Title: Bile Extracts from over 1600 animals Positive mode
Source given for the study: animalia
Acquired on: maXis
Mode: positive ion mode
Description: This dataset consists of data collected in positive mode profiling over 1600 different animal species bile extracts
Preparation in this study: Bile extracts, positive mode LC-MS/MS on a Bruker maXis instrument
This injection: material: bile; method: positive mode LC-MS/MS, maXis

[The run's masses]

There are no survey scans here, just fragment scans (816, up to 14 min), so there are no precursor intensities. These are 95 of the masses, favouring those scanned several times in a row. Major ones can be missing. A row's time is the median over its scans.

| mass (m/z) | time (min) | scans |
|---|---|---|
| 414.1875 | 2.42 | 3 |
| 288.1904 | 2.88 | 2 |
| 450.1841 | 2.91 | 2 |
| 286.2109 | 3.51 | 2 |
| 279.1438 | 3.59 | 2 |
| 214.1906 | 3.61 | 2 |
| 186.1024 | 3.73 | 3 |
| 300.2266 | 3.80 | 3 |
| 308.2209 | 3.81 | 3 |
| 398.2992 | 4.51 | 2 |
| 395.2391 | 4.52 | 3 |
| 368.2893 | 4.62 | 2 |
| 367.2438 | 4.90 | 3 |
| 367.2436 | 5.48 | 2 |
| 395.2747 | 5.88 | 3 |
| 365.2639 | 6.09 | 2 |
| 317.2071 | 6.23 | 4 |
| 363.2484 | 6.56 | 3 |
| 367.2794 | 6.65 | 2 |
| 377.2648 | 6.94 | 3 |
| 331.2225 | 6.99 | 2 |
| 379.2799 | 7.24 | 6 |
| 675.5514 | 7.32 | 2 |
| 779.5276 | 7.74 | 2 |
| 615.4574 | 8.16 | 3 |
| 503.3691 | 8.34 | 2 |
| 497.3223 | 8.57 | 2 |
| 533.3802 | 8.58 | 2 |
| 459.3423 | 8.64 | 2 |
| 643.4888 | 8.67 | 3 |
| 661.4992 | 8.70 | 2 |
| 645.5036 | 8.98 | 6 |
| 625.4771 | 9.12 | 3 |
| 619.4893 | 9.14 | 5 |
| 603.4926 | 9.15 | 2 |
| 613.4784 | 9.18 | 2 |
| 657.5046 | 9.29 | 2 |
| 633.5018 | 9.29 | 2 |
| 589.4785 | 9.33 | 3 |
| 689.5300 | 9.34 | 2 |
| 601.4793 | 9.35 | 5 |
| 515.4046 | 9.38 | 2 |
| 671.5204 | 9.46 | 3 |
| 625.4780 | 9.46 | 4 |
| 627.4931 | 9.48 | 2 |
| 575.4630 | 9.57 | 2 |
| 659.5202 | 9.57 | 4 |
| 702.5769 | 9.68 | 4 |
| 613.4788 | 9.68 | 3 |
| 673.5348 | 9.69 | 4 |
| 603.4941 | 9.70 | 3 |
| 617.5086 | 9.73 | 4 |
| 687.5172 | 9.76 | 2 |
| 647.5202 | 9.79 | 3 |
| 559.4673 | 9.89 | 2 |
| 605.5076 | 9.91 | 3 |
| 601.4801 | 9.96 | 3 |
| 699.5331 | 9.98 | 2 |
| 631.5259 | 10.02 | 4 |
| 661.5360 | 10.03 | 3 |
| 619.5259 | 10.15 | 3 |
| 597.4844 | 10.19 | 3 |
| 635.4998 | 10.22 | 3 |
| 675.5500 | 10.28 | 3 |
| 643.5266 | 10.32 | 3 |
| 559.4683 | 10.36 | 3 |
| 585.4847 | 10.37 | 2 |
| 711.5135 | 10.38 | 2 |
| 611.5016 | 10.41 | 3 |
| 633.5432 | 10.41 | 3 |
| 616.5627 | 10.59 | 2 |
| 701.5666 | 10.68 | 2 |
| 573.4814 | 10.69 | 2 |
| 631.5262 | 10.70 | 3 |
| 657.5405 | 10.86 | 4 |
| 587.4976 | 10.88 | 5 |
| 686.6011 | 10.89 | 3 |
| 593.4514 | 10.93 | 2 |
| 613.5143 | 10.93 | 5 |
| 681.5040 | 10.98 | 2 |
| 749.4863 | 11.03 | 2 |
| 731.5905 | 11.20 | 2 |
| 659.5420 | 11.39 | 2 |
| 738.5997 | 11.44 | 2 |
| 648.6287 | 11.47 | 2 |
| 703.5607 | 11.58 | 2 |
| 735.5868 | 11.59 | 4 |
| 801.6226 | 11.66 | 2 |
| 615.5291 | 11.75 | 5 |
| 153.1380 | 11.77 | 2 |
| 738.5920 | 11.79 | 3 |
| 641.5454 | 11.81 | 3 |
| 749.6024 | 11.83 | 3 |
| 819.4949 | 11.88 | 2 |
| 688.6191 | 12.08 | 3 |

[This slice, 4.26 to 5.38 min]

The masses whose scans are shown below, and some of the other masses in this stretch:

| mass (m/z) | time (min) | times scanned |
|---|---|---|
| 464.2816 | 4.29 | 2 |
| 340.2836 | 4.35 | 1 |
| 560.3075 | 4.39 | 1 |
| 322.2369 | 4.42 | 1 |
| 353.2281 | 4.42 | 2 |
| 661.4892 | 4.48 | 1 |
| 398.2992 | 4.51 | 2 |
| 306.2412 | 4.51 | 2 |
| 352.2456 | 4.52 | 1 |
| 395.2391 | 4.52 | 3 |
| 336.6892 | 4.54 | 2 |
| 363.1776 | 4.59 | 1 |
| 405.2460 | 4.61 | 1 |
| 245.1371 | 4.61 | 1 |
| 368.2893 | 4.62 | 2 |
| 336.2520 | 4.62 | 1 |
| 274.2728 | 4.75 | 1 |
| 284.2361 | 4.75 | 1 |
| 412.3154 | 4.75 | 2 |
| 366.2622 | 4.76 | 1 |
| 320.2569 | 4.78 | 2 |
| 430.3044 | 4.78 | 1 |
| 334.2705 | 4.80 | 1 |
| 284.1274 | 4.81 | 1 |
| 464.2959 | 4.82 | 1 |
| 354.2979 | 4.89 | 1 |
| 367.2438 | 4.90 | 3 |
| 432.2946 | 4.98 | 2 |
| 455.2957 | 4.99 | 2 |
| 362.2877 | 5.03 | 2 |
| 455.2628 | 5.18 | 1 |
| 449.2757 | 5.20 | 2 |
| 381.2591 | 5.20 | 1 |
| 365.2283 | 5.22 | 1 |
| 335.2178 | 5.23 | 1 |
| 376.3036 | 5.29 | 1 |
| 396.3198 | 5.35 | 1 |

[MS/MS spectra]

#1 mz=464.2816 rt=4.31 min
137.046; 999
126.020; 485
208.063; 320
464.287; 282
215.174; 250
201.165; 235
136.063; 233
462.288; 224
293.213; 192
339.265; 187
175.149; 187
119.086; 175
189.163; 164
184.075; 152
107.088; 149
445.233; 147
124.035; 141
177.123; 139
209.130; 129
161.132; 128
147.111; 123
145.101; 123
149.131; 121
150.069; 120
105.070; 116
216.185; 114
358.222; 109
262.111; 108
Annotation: Ion formula probably C26H42NO4S+. Class: Steroids and steroid derivatives.

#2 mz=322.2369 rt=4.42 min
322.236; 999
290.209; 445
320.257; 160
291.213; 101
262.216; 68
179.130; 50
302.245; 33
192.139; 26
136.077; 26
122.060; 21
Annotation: Likely formula C19H31NO3 ([M+H]+, ion C19H32NO3+).
Chance of each structure for C19H31NO3 [M+H]+:
  methyl 12-(5-hydroxy-6-methyl-2-pyridinyl)dodecanoate, COC(=O)CCCCCCCCCCCc1ccc(O)c(C)n1, p=0.27
  other, p=0.73

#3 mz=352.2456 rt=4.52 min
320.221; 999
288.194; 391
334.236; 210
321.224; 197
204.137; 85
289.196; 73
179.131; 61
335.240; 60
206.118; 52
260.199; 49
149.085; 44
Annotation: Likely formula C20H33NO4 ([M+H]+, ion C20H34NO4+).
Chance of each structure for C20H33NO4 [M+H]+:
  CCCCCCCCCC1C(C(=O)OC)=C(C)NC(C)=C1C(=O)OC (in silico), p=0.05
  C=C1CCCC2(C)CC3OC(=O)C(CN(C)CC(OC)OC)C3CC12, p=0.04
  CCCCCC(=O)C=CC1CCC(=O)N1CCCCCCC(=O)OC, p=0.03
  other, p=0.88

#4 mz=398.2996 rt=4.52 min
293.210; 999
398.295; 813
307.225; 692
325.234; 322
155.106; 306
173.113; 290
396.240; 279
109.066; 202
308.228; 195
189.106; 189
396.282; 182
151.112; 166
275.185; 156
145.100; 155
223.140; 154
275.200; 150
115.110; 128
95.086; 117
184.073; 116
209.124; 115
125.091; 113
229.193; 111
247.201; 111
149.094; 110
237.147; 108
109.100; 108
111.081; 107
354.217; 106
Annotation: Small ions: 95.086 C7H11+.

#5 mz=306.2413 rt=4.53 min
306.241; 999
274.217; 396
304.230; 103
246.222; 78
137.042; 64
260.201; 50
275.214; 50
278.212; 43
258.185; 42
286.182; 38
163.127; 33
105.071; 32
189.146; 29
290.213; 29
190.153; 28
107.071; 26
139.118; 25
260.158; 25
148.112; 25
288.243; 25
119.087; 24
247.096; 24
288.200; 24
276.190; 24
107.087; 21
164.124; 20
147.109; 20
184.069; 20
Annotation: Ion formula probably C19H32NO2+.

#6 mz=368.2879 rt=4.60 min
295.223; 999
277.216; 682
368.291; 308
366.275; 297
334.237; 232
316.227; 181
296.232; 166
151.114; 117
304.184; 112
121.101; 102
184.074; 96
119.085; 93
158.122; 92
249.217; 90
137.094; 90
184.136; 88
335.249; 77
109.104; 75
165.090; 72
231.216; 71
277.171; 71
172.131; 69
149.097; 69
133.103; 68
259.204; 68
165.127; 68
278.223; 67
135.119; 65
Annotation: Ion formula probably C20H38N3O3+. Another ion of the same compound would help confirm this.

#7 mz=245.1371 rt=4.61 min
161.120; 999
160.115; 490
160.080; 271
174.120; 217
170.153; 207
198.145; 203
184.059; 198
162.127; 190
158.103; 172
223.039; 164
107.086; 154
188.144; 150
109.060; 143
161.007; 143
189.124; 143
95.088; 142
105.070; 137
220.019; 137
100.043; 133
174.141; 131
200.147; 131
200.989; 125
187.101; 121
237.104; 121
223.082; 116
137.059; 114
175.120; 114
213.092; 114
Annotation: Small ions: 107.086 C8H11+, 105.070 C8H9+.

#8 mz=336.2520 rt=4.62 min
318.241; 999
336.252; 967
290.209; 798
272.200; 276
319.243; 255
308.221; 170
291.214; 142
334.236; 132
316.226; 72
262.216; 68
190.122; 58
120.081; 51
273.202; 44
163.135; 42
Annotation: Ion formula C20H34NO3+; adduct and structure open.

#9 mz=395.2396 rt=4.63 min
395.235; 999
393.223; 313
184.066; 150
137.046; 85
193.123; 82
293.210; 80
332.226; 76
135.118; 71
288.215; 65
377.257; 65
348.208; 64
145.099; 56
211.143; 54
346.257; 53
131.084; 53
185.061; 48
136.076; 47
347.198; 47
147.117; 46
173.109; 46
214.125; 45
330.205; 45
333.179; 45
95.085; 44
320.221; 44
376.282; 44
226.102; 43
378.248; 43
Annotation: Small ions: 147.117 C11H15+, 135.118 C10H15+.

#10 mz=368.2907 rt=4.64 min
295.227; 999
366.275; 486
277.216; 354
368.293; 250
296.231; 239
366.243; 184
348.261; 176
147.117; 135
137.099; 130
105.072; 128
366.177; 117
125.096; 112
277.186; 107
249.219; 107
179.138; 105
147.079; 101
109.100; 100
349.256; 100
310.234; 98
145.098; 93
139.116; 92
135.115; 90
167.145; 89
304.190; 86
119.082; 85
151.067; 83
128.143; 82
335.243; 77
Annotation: Ion formula probably C20H38N3O3+. Another ion of the same compound would help confirm this.

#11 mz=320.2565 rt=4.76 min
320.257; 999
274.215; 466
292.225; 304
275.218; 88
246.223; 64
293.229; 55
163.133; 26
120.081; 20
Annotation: Likely formula C20H33NO2 ([M+H]+, ion C20H34NO2+).

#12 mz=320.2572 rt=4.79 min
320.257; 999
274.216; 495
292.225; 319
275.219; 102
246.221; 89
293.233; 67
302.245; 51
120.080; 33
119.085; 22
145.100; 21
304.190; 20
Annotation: Likely formula C20H33NO2 ([M+H]+, ion C20H34NO2+).

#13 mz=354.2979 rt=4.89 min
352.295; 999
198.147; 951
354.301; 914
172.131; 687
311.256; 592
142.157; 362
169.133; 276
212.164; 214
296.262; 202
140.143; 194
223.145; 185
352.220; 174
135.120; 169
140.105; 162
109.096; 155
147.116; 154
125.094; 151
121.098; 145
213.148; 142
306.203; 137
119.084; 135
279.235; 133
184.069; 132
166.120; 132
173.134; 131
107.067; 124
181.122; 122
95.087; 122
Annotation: Ion formula probably C19H41NNaO3+. Another ion of the same compound would help confirm this.

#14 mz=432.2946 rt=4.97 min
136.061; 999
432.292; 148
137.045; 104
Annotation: Likely formula C23H37N5O3 ([M+H]+, ion C23H38N5O3+).
Chance of each structure for C23H37N5O3 [M+H]+:
  O=C(O)CCCCCCCCCCCCCCCCC(=O)Nc1ncnc2nc[nH]c12 (in silico), p=0.15
  other, p=0.85

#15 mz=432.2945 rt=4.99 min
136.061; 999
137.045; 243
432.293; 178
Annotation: Likely formula C23H37N5O3 ([M+H]+, ion C23H38N5O3+).
Chance of each structure for C23H37N5O3 [M+H]+:
  O=C(O)CCCCCCCCCCCCCCCCC(=O)Nc1ncnc2nc[nH]c12 (in silico), p=0.15
  other, p=0.85

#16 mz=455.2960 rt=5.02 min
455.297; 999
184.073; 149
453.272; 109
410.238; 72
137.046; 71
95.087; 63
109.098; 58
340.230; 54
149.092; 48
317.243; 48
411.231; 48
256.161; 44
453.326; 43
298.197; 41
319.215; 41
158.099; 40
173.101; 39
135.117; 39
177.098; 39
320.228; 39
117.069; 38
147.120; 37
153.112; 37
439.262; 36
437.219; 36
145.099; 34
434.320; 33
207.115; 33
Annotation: Losses from the precursor: C2H7N to 410.238. Small ions: 135.117 C10H15+.

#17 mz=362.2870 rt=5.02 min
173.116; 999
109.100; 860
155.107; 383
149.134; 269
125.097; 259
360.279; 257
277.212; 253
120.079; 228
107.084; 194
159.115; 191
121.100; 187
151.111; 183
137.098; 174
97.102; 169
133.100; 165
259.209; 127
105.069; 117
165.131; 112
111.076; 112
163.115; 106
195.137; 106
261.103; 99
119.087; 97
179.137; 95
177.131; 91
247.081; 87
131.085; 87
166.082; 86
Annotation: Ion formula C19H40NO5+; adduct and structure open.

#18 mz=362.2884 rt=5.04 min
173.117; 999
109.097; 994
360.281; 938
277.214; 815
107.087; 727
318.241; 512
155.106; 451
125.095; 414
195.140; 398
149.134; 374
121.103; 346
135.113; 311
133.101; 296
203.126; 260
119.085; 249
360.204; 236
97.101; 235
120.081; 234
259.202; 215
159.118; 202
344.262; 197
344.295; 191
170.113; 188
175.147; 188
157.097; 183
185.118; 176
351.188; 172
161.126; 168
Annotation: Ion formula probably C19H40NO5+.

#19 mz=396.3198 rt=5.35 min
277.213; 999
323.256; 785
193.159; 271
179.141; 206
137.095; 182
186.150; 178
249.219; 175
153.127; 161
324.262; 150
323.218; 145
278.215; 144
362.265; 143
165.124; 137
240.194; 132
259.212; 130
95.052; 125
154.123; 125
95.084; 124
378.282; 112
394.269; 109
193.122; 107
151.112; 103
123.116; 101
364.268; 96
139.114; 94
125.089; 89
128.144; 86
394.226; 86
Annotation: Ranked ion formulas (unconfirmed): C22H42N3O3+ 0.13. Small ions: 154.123 C9H16NO+, 128.144 C8H18N+.

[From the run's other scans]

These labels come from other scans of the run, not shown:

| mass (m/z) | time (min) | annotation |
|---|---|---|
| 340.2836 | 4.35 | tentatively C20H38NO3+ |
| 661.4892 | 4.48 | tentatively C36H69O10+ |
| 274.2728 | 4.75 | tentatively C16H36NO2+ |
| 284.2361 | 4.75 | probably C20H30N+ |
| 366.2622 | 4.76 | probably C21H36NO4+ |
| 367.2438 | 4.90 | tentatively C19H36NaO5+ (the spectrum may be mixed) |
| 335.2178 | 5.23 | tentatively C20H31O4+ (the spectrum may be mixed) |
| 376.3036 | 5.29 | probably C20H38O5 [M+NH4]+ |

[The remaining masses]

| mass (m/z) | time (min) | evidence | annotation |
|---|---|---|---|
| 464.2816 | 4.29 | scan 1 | tentatively C26H42NO4S+ |
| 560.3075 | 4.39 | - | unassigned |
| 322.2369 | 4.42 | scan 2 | probably C19H31NO3 [M+H]+ |
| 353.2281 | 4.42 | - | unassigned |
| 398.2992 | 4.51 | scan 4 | unassigned |
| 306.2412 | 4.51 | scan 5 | tentatively C19H32NO2+ |
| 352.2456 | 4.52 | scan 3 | probably C20H33NO4 [M+H]+ |
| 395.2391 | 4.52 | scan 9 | unassigned |
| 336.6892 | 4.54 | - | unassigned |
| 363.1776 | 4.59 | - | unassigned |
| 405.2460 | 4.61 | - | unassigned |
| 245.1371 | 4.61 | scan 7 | unassigned |
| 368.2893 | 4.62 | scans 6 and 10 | tentatively C20H38N3O3+ |
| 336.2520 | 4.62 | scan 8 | C20H34NO3+ |
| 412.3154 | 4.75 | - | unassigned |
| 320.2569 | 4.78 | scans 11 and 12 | probably C20H33NO2 [M+H]+ |
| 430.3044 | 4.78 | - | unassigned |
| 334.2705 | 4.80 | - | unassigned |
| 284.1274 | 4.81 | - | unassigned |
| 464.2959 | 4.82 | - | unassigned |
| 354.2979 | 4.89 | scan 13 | tentatively C19H41NNaO3+ |
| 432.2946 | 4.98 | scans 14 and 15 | probably C23H37N5O3 [M+H]+ |
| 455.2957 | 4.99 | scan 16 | unassigned |
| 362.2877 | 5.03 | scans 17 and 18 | C19H40NO5+ |
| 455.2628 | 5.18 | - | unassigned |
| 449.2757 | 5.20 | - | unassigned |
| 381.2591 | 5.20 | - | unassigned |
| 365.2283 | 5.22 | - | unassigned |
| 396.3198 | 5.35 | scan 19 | unassigned |